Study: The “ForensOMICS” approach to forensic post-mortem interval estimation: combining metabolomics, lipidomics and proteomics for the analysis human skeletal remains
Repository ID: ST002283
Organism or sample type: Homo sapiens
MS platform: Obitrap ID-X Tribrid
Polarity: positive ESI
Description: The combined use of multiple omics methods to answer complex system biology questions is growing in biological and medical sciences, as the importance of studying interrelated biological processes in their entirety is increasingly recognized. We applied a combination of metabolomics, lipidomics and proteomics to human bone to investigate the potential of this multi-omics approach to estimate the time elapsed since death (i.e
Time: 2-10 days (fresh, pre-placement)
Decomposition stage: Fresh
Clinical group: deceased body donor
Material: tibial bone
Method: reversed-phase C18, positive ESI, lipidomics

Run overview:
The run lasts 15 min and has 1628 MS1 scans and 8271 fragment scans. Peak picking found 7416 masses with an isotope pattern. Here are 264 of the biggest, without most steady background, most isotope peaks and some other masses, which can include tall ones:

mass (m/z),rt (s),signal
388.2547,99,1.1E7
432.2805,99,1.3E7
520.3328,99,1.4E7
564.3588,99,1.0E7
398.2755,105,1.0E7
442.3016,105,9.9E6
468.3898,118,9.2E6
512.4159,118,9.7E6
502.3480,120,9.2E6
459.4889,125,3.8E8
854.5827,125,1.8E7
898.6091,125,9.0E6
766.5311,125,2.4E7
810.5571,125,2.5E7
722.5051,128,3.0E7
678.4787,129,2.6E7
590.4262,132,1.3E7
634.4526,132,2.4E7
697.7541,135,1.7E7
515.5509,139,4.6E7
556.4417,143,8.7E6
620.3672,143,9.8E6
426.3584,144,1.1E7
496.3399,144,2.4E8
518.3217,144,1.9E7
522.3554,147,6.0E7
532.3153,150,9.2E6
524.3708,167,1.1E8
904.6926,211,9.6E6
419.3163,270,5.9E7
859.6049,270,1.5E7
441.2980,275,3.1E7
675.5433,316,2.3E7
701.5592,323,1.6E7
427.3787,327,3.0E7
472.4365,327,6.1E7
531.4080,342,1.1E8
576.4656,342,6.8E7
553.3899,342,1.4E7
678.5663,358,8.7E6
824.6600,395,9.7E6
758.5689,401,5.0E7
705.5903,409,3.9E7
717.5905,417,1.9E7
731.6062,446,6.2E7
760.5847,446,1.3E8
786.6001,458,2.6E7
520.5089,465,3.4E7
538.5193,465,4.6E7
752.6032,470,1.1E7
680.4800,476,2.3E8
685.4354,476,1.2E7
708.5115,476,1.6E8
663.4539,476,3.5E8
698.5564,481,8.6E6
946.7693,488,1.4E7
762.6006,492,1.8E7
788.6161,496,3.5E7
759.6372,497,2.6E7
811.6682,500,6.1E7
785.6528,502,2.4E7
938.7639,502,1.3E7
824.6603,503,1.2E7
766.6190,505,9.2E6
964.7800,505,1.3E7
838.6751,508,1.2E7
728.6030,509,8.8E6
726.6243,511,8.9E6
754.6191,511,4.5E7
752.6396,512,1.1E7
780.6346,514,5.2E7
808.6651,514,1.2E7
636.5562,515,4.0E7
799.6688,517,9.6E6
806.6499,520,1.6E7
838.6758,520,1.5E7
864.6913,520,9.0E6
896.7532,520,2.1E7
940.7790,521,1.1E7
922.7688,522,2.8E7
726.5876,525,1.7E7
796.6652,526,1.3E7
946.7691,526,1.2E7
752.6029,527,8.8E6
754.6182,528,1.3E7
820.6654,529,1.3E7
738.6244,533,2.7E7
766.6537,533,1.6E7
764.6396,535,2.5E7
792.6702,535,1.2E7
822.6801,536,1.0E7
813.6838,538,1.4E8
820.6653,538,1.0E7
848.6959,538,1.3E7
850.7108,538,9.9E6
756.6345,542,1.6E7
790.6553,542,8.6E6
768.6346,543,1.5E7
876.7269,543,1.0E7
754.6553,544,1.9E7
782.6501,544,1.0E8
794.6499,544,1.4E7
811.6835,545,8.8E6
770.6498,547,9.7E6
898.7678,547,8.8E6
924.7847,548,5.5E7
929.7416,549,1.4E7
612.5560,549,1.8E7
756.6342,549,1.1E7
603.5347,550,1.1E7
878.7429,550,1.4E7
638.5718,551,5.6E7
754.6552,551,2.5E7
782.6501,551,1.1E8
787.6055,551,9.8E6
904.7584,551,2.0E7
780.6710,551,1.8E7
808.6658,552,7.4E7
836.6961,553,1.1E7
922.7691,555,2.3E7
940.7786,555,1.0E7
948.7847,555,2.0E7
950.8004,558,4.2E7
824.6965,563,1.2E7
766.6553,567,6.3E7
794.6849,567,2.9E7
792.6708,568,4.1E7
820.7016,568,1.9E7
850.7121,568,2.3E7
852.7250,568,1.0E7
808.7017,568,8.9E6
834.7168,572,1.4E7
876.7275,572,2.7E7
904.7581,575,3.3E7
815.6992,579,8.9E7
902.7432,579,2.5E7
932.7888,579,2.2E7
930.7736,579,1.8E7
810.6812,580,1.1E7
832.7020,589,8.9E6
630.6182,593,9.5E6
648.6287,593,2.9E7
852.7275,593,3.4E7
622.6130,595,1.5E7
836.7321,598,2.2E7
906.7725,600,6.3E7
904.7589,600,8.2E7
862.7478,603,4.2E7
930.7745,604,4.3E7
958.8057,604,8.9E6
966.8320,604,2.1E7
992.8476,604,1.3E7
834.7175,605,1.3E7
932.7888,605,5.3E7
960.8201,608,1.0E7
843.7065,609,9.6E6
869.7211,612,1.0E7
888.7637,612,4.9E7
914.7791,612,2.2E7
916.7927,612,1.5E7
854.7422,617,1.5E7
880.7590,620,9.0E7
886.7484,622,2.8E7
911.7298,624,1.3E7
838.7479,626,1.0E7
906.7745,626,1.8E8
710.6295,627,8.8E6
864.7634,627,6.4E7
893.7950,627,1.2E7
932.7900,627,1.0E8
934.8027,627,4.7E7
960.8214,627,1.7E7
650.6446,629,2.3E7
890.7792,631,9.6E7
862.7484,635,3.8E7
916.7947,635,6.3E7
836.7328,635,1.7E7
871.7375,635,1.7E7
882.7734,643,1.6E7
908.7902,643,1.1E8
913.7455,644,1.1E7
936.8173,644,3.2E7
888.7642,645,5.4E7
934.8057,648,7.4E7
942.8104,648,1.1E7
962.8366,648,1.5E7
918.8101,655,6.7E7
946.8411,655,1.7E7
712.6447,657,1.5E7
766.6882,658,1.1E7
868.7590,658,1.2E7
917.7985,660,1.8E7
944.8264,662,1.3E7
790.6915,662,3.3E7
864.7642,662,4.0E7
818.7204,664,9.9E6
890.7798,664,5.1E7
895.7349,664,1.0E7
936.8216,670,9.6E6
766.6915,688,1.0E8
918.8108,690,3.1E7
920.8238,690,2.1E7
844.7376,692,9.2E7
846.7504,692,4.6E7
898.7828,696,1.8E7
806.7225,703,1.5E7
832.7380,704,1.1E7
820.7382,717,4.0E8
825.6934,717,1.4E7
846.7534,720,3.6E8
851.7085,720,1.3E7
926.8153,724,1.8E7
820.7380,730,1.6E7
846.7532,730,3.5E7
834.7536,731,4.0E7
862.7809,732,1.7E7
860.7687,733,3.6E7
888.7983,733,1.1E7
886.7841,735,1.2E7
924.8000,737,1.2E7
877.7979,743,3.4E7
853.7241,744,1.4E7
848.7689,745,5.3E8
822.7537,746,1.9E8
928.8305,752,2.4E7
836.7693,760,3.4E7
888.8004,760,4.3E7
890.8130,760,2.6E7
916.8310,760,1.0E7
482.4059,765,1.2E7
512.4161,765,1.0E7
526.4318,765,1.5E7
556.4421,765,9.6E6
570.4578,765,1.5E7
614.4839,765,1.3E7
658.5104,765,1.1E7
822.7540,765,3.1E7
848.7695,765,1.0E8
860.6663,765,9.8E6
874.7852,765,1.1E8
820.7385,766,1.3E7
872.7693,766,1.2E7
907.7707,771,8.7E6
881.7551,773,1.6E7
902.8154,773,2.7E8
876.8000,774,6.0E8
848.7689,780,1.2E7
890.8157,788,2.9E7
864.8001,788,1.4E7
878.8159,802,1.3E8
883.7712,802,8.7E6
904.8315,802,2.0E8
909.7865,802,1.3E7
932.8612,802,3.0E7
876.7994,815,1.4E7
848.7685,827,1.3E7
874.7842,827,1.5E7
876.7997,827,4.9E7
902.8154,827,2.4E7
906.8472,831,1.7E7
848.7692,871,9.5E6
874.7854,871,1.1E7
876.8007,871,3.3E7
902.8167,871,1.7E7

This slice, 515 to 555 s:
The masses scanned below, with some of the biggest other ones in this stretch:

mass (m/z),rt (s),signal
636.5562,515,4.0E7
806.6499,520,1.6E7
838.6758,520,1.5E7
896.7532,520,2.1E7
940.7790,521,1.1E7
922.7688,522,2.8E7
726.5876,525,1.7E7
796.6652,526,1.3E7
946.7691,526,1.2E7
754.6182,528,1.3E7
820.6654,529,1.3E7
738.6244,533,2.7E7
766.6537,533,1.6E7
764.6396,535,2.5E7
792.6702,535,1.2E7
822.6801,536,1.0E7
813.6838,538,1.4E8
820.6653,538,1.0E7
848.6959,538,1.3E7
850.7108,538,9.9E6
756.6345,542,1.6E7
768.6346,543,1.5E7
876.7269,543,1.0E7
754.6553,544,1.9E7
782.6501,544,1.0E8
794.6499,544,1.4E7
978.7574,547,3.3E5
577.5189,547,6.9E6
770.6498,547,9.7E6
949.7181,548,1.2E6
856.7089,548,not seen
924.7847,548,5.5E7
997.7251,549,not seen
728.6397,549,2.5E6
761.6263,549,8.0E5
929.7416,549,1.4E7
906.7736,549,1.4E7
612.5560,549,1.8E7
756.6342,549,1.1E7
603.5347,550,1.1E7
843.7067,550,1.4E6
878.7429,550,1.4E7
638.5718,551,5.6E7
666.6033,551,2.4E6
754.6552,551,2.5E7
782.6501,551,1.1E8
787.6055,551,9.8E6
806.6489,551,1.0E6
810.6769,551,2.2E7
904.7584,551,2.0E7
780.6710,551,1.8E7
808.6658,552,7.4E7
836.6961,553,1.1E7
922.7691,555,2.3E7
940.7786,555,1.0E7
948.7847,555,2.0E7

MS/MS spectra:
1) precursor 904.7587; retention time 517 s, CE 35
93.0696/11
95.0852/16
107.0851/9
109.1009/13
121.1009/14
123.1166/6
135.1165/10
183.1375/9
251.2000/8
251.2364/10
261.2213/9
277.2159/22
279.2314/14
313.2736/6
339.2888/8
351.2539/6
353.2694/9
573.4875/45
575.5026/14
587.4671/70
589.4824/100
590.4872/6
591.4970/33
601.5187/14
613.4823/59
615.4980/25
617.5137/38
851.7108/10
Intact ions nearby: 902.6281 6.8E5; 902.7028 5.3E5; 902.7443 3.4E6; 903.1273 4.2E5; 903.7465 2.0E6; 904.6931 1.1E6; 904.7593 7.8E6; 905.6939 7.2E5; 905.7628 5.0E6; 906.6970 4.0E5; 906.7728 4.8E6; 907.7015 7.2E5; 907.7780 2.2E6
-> Fragments: 589.4824 C37H65O5+, 587.4671 C37H63O5+, 573.4875 C37H65O4+. Ion formula probably C55H102NO8+.

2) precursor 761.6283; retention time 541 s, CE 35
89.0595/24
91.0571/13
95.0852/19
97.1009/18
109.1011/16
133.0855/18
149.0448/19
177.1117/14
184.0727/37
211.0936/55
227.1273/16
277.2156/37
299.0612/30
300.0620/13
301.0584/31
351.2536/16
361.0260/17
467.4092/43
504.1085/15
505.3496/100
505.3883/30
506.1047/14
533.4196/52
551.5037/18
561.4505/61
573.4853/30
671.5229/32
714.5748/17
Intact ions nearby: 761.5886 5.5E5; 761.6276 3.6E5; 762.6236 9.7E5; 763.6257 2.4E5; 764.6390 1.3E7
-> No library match. Formula: undetermined. Small ions: 109.1011 C8H13+, 97.1009 C7H13+, 95.0852 C7H11+, 89.0595 C4H9O2+. The spectrum may be mixed.

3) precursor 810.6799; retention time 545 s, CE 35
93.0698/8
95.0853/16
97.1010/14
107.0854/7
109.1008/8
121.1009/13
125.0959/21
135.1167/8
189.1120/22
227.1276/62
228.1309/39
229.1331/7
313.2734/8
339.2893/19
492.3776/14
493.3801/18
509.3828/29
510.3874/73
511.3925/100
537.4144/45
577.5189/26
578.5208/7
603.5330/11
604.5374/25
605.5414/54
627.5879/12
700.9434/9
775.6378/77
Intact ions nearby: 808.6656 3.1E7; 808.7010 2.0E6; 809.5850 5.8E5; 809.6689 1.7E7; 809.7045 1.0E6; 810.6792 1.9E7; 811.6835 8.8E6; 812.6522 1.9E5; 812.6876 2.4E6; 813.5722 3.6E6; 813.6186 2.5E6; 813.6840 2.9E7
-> Assigned ions: 577.5189 C37H69O4+, 537.4144 C32H57O6+, 509.3828 C30H53O6+, 227.1276 C12H19O4+, 189.1120 C9H17O4+, 125.0959 C8H13O+. Ion formula probably C48H92NO8+.

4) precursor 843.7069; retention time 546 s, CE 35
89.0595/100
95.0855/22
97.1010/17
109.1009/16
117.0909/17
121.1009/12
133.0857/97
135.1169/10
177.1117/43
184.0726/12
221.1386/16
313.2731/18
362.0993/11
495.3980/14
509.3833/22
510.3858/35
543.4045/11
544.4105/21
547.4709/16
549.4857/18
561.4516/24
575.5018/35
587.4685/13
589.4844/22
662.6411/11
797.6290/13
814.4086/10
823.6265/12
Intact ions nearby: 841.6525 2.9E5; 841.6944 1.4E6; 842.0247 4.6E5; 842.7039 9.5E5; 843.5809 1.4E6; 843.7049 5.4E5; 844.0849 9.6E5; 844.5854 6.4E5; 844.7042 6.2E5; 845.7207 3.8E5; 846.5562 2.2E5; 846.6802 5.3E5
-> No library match. Formula: undetermined. Small ions: 117.0909 C6H13O2+, 109.1009 C8H13+, 97.1010 C7H13+, 95.0855 C7H11+, 89.0595 C4H9O2+. The spectrum may be mixed.

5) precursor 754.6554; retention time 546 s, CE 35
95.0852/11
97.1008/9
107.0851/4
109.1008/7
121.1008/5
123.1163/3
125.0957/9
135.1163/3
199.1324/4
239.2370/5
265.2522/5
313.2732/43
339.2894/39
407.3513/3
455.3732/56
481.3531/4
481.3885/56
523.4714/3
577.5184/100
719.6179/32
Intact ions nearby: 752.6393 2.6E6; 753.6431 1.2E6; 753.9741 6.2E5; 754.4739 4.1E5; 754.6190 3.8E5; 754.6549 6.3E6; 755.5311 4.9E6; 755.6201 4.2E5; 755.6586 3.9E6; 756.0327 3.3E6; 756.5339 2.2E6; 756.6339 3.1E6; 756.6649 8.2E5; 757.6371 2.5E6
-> Assigned product ions: 577.5184 C37H69O4+, 481.3885 C29H53O5+, 455.3732 C27H51O5+. Ion formula probably C45H88NO7+.

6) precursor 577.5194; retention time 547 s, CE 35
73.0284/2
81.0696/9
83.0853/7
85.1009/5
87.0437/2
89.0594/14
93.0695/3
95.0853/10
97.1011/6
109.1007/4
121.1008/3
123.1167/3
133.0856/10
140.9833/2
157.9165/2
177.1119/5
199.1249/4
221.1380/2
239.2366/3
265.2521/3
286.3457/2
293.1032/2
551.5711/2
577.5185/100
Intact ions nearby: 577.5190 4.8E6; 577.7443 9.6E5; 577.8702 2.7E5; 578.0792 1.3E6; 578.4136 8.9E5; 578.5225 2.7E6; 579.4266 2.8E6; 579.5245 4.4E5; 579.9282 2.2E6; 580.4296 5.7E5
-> Fragments: 95.0853 C7H11+, 81.0696 C6H9+. C37H69O4+; most likely C37H70O5 as [M+H-H2O]+. No structure assigned. Confidence 0.73.

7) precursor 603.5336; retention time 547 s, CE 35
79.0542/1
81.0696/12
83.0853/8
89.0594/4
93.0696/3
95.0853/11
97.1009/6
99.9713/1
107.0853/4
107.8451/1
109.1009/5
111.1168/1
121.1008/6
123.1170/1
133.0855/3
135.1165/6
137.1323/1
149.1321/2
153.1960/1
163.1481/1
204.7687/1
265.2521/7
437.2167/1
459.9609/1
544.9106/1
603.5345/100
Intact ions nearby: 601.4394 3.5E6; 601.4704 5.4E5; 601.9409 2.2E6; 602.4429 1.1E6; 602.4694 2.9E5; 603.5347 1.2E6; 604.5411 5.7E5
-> Ion formula probably C39H71O4+. The call may need more than this one scan. Confidence 0.70.

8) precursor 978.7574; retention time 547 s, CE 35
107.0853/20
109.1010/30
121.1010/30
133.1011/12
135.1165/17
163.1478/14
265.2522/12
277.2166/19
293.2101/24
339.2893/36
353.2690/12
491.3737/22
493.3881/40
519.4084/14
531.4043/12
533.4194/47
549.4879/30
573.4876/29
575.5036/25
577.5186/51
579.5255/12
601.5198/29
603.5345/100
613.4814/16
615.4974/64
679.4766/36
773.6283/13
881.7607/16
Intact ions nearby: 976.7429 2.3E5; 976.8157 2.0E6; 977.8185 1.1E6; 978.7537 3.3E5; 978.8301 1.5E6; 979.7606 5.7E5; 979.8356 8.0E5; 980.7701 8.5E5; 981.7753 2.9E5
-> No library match. Formula: undetermined. Small ions: 163.1478 C12H19+, 135.1165 C10H15+, 121.1010 C9H13+, 109.1010 C8H13+, 107.0853 C8H11+. The spectrum may be mixed.

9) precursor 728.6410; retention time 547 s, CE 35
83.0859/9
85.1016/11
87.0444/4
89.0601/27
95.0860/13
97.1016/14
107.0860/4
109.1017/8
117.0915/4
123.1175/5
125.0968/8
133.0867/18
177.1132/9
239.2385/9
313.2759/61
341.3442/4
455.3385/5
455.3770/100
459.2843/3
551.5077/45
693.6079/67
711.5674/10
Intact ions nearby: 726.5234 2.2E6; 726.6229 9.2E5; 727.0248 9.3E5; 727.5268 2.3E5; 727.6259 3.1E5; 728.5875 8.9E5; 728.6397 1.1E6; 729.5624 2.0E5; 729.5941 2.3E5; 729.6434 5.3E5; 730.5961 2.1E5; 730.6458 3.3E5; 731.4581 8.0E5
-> Fragment formulas: 97.1016 C7H13+, 95.0860 C7H11+. Composition C43H86NO7+; not identified further.

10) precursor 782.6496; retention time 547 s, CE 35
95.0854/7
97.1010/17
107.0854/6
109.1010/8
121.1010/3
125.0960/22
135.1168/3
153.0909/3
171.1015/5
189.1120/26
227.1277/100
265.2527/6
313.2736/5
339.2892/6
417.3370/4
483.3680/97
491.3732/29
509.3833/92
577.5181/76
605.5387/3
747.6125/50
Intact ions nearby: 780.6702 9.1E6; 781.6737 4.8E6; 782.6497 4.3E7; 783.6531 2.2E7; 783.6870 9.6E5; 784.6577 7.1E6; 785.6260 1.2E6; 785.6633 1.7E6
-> Assigned product ions: 509.3833 C30H53O6+, 483.3680 C28H51O6+, 227.1277 C12H19O4+. Ion formula probably C46H88NO8+.

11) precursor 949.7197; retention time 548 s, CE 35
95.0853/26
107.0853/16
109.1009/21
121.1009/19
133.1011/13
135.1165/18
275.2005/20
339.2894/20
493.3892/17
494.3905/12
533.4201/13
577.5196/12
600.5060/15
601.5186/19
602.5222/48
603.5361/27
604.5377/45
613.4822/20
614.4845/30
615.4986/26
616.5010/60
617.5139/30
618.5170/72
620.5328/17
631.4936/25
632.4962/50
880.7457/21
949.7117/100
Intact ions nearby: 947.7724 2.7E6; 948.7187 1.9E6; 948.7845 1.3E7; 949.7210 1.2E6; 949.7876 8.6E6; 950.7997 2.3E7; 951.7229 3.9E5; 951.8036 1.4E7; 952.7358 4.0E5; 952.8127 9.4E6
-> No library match. Formula: undetermined. Small ions: 135.1165 C10H15+, 121.1009 C9H13+, 109.1009 C8H13+, 107.0853 C8H11+, 95.0853 C7H11+. The spectrum may be mixed.

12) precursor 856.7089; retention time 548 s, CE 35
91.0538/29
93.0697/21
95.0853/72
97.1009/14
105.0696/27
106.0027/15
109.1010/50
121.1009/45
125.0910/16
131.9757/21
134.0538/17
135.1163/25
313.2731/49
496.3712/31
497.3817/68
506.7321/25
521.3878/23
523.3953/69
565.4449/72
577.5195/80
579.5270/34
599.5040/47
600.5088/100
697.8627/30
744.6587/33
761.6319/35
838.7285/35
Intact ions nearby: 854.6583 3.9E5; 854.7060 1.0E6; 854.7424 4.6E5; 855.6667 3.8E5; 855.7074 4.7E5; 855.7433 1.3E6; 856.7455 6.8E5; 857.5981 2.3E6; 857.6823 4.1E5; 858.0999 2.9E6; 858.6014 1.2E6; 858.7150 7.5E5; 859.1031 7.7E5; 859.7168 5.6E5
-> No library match. Formula: undetermined. Small ions: 121.1009 C9H13+, 109.1010 C8H13+, 105.0696 C8H9+, 95.0853 C7H11+, 91.0538 C7H7+.

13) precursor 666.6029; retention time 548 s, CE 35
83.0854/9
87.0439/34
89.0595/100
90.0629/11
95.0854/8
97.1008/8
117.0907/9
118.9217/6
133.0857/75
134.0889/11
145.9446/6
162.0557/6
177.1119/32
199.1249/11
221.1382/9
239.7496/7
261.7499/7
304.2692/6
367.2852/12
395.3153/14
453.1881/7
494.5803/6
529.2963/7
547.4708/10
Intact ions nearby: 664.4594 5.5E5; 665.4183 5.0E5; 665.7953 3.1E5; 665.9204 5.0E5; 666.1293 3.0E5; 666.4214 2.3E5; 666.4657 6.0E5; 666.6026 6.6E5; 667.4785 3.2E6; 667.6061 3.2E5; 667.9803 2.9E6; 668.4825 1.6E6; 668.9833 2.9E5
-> C41H80NO5+; most likely C41H76O5 as [M+NH4]+. No structure assigned. Confidence 0.93. Likely class: Glycerolipids. This scan alone may not settle the call. The spectrum may be mixed.

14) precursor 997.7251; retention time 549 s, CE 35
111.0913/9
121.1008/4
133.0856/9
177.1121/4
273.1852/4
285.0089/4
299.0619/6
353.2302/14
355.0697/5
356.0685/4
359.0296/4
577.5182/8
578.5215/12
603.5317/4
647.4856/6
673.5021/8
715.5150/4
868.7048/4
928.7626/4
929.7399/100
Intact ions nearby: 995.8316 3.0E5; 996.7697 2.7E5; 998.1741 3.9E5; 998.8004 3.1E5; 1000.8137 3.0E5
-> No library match. Formula: undetermined. Small ions: 111.0913 C6H11N2+.

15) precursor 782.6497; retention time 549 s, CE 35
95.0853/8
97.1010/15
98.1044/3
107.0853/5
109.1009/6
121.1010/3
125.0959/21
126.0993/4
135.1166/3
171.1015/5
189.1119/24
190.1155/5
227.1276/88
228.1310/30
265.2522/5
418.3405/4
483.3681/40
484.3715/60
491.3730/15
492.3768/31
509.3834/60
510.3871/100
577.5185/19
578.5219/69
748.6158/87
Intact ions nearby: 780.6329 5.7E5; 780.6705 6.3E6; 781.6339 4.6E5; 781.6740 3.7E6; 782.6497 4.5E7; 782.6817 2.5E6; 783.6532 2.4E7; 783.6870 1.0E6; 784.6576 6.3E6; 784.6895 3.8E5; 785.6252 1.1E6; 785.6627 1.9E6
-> Assigned product ions: 509.3834 C30H53O6+, 227.1276 C12H19O4+. Composition C46H88NO8+; not identified further.

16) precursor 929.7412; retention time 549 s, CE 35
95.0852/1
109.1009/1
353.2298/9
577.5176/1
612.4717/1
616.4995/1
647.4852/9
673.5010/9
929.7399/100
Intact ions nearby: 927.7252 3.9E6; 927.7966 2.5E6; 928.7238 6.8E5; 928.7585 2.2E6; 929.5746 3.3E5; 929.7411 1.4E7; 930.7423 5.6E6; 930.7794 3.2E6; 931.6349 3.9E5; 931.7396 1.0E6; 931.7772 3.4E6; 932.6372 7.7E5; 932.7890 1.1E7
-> Ion formula probably C55H102NaO9+.

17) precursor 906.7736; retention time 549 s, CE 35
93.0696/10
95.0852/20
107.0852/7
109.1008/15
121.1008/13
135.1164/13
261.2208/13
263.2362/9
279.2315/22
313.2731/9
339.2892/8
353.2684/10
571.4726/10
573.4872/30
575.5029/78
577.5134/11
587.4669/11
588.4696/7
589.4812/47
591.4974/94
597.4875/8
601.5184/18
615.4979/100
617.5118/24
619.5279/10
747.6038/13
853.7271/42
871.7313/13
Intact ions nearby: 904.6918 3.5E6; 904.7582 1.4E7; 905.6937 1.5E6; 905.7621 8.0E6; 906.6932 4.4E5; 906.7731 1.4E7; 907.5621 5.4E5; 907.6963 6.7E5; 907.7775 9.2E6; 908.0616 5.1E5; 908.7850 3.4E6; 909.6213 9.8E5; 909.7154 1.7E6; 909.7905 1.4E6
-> Assigned product ions: 853.7271 C55H97O6+, 617.5118 C39H69O5+, 591.4974 C37H67O5+, 589.4812 C37H65O5+, 575.5029 C37H67O4+, 573.4872 C37H65O4+. Ion formula probably C55H104NO8+. Confidence 0.89. Likely class: Glycerolipids.

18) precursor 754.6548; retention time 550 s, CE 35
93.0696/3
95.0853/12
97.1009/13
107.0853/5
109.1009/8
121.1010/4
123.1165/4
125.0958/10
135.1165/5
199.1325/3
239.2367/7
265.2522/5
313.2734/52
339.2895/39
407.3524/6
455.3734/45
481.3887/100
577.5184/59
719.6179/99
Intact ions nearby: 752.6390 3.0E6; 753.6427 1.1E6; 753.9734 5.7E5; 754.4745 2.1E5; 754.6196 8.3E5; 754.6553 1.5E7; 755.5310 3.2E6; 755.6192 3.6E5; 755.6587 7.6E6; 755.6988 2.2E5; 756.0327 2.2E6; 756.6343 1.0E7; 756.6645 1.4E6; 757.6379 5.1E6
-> Fragments: 719.6179 C45H83O6+, 577.5184 C37H69O4+, 481.3887 C29H53O5+, 455.3734 C27H51O5+, 339.2895 C21H39O3+, 313.2734 C19H37O3+. Ion formula probably C45H88NO7+.

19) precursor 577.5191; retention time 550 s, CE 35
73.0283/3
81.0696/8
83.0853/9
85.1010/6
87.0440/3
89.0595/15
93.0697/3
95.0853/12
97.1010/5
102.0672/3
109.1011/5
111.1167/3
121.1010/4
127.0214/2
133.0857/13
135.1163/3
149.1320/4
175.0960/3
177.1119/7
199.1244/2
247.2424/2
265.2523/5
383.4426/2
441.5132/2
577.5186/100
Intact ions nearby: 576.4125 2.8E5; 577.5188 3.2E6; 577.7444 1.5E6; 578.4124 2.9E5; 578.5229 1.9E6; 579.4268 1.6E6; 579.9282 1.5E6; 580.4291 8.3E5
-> Comes out with scan 16, which has this ion among its fragments, so it may be a piece broken off in the ion source. Without that clue: Fragment formulas: 95.0853 C7H11+, 83.0853 C6H11+, 81.0696 C6H9+. C37H69O4+; most likely C37H70O5 as [M+H-H2O]+. No structure assigned. Confidence 0.73. Likely class: Glycerolipids.

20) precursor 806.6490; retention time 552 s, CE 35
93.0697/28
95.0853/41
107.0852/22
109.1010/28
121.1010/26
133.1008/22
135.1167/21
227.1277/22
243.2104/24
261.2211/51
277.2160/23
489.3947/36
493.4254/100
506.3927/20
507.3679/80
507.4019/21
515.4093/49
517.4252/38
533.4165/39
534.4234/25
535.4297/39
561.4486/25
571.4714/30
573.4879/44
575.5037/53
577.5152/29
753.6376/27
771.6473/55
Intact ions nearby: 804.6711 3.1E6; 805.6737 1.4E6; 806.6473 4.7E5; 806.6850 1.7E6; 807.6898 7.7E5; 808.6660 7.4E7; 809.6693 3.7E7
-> Probably HexCer 40:1;O2, C46H89NO8, as [M+Na]+. This ion alone may not settle the call. Confidence 0.78. The spectrum may be mixed.

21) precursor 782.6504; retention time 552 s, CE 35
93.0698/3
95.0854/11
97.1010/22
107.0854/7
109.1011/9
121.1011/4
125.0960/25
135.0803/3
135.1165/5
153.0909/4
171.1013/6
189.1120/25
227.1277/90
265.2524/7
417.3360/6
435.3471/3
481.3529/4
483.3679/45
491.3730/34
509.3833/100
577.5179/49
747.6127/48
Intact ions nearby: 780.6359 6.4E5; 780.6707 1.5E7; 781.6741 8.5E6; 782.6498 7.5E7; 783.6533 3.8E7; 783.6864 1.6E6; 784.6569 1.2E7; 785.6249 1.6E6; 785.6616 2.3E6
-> Fragments: 747.6127 C46H83O7+, 577.5179 C37H69O4+, 509.3833 C30H53O6+, 483.3679 C28H51O6+, 227.1277 C12H19O4+, 125.0960 C8H13O+. Ion formula probably C46H88NO8+.

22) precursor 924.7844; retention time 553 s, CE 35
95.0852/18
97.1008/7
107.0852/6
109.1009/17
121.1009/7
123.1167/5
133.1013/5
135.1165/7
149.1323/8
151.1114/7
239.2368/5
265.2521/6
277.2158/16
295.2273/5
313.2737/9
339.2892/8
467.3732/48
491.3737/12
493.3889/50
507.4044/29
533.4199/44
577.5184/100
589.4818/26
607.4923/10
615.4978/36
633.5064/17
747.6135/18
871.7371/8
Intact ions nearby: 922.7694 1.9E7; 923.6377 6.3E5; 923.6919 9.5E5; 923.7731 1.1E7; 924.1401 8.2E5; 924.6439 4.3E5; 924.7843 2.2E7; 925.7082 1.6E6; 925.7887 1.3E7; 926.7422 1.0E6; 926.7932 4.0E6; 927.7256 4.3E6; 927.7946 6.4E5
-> Assigned ions: 577.5184 C37H69O4+, 507.4044 C31H55O5+, 493.3889 C30H53O5+, 467.3732 C28H51O5+. Ion formula probably C55H106NO9+.

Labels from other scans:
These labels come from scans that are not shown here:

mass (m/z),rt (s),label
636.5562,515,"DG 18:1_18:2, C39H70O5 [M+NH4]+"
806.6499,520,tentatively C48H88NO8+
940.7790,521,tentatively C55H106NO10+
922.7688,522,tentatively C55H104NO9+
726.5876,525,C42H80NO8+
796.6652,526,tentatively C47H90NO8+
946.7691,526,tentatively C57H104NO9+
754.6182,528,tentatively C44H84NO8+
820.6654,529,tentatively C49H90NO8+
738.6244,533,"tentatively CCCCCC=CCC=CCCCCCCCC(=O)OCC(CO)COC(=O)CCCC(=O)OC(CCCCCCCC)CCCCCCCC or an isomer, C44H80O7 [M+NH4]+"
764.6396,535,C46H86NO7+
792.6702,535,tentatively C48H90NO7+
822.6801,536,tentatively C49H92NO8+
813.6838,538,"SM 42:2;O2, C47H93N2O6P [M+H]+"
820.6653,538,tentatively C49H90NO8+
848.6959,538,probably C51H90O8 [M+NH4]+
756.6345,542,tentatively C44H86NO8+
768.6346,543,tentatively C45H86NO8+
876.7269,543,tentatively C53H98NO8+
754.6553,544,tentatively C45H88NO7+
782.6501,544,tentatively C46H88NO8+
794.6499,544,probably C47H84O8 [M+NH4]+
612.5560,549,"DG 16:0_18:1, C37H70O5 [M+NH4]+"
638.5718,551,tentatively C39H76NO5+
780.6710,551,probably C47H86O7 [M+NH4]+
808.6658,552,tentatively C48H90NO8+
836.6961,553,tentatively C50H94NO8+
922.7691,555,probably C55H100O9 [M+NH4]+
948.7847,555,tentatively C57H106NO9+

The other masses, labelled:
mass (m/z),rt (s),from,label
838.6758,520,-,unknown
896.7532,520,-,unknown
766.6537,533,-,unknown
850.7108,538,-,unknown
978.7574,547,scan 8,unknown
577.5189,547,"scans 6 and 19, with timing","C37H69O4+, probably an in-source fragment of the molecule that gives 924.7847 (tentatively C55H106NO9+)"
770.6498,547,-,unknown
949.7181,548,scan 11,unknown
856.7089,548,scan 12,unknown
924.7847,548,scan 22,tentatively C55H106NO9+
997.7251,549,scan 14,unknown
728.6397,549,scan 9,probably C43H86NO7+
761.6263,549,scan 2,unknown
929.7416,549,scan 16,tentatively C55H102NaO9+
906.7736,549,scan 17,tentatively C55H104NO8+
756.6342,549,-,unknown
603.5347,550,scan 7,tentatively C39H71O4+
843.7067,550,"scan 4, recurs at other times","unknown (perhaps background, or a peak's tail)"
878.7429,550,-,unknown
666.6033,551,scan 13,probably C41H76O5 [M+NH4]+ (the spectrum may be mixed)
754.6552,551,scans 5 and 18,tentatively C45H88NO7+
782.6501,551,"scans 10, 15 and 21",tentatively C46H88NO8+
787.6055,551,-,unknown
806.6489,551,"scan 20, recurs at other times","likely HexCer 40:1;O2, C46H89NO8 [M+Na]+ (the spectrum may be mixed) (perhaps background, or a peak's tail)"
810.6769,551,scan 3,tentatively C48H92NO8+
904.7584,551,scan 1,tentatively C55H102NO8+
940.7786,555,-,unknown